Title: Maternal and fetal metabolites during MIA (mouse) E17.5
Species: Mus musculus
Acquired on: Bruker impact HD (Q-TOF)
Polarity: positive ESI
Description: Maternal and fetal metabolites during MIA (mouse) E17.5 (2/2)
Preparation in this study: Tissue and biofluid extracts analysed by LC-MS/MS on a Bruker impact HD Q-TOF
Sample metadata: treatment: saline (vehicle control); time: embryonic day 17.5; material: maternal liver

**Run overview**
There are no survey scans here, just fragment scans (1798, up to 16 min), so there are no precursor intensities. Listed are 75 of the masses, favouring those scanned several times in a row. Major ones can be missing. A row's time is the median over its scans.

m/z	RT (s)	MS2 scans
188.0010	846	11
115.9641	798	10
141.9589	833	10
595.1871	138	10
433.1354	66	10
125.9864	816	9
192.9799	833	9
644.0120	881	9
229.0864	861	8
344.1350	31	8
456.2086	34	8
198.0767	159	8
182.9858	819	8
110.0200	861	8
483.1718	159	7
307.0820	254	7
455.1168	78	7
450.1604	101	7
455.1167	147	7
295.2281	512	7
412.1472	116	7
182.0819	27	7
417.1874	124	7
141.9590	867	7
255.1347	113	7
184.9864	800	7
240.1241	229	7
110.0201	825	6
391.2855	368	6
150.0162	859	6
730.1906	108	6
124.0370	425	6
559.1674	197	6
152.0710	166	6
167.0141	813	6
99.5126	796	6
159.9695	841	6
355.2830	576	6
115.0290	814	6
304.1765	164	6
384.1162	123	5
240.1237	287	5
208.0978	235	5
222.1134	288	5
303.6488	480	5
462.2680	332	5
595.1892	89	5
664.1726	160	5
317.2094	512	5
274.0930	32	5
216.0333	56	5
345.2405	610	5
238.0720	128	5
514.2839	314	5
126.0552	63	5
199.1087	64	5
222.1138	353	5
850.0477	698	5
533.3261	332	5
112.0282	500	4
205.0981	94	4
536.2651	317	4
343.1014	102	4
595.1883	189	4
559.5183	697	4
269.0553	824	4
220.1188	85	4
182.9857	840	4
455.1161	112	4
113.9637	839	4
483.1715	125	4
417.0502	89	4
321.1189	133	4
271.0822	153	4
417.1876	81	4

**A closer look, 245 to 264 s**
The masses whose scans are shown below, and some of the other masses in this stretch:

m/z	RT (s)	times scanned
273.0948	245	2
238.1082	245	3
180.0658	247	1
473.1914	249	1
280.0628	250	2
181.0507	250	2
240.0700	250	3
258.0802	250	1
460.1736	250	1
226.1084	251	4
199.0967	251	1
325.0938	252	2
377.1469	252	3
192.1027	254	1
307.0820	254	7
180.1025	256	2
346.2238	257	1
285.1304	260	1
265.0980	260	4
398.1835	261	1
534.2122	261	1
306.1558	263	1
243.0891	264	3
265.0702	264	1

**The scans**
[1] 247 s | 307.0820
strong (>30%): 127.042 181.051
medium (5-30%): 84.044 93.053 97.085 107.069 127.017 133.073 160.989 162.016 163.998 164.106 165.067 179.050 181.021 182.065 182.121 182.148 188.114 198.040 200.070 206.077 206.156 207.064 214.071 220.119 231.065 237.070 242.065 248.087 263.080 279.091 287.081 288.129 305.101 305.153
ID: Ion formula probably C15H15O7+. A better scan would help confirm this.

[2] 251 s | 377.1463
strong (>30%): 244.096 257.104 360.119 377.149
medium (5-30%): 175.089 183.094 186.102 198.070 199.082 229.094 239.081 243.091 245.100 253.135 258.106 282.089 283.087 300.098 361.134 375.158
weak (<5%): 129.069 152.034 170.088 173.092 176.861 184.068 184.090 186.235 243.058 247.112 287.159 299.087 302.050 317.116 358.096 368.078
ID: Neutral losses: NH3 to 360.119. Fragments with one fitting formula: 173.092 C7H13N2O3+.

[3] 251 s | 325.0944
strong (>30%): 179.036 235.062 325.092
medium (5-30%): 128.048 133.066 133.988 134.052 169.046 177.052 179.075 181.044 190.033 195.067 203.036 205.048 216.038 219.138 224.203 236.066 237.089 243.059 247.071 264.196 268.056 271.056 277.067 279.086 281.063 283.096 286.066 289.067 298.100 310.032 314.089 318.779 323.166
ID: Ion formula probably C15H17O8+. A better scan would help confirm this.

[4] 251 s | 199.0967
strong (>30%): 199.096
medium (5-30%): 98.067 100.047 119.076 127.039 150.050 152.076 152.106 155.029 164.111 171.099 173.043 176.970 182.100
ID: Ion formula probably C10H15O4+. This ion alone may not settle the call.

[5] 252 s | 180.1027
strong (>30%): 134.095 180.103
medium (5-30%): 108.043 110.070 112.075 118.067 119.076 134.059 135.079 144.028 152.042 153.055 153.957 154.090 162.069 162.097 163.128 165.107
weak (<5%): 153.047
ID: Ion formula probably C10H14NO2+.

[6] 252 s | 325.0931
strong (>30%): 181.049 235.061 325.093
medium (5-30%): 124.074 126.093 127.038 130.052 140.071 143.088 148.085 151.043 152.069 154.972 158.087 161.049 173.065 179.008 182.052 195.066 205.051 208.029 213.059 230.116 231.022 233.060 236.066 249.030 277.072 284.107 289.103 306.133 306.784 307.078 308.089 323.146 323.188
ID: Ion formula probably C15H17O8+.

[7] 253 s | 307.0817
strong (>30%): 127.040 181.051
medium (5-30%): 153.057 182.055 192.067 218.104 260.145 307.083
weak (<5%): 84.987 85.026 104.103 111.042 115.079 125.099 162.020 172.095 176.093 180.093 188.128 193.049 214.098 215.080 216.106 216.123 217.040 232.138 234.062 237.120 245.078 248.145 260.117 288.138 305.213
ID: Ion formula probably C15H15O7+. A better scan would help confirm this.

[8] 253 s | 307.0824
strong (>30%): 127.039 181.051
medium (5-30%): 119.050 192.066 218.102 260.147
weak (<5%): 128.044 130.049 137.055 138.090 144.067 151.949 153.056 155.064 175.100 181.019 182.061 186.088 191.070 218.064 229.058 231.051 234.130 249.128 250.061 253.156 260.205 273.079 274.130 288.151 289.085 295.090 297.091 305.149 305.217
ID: Ion formula probably C15H15O7+.

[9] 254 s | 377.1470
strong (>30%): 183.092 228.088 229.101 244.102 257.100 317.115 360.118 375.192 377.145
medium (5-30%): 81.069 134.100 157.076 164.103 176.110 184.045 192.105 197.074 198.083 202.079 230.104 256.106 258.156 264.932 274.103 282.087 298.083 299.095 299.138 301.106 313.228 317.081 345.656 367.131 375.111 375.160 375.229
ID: Likely Riboflavin, Cc1cc2nc3c(=O)[nH]c(=O)nc-3n(CC(O)C(O)C(O)CO)c2cc1C (C17H20N4O6, [M+H]+). A better scan would help confirm this.
Chance of each structure for C17H20N4O6 [M+H]+: 75% Riboflavin, Cc1cc2nc3c(=O)[nH]c(=O)nc-3n(CC(O)C(O)C(O)CO)c2cc1C | 25% something else

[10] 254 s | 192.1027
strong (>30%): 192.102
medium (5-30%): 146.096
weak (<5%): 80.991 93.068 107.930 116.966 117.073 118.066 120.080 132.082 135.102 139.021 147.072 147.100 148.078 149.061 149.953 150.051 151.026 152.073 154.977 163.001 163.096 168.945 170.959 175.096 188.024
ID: The ion is C11H14NO2+.

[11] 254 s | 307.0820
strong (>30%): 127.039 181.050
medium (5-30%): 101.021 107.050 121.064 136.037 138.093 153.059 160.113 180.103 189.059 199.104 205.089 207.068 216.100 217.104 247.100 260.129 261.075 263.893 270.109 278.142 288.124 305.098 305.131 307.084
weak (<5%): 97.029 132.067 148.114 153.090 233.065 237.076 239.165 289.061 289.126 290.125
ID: Ion formula probably C15H15O7+.

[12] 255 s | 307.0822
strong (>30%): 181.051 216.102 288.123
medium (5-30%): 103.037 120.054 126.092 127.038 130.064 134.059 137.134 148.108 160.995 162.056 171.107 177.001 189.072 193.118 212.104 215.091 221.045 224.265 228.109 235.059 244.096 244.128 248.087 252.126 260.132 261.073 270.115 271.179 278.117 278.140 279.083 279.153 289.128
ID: Ion formula probably C15H15O7+. A better scan would help confirm this.

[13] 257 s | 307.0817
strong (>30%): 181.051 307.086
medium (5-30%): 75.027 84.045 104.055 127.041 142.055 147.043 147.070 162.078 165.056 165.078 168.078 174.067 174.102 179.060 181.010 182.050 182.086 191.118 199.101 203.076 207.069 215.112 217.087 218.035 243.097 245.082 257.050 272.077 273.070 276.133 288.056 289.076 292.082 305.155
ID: The ion is C15H15O7+. A better scan would help confirm this.

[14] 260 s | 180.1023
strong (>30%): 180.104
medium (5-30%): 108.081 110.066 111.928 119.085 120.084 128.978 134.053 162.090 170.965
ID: C10H14NO2+; most likely C10H13NO2 as [M+H]+. No structure assigned.

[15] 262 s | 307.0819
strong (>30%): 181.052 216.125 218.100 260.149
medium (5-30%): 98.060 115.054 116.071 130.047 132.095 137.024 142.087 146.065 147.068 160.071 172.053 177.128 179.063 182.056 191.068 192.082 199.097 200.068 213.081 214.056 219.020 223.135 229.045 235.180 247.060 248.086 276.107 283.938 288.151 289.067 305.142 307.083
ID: The ion is C15H15O7+. A better scan would help confirm this. Some main peaks are unassigned, so the spectrum may be mixed.

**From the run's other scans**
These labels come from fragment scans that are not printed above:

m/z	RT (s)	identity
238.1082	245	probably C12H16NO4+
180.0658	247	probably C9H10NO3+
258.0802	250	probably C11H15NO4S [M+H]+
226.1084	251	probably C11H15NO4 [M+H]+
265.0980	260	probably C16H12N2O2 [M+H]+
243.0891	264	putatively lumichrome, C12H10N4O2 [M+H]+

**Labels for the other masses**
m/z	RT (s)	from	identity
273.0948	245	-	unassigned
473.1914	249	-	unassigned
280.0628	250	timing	probably [M+Na]+ of the molecule that gives 258.0802 (C11H15NO4S)
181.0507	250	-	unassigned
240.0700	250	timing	probably [M+H-H2O]+ of the molecule that gives 258.0802 (C11H15NO4S)
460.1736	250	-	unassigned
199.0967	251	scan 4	tentatively C10H15O4+
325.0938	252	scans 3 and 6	tentatively C15H17O8+
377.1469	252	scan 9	likely Riboflavin, C17H20N4O6 [M+H]+
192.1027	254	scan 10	probably C11H14NO2+
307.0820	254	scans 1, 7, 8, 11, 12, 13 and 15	tentatively C15H15O7+
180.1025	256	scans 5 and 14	probably C10H13NO2 [M+H]+
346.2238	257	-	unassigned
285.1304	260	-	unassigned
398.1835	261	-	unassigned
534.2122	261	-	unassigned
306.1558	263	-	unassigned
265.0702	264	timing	probably [M+Na]+ of the molecule that gives 243.0891 (putatively lumichrome)

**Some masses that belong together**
- At 250 s, 3 masses probably come from one molecule, C11H15NO4S: 258.0802 [M+H]+, 280.0628 [M+Na]+ and 240.0700 [M+H-H2O]+.
- At 264 s, 2 masses probably come from one molecule, putatively lumichrome (C12H10N4O2): 243.0891 [M+H]+ and 265.0702 [M+Na]+.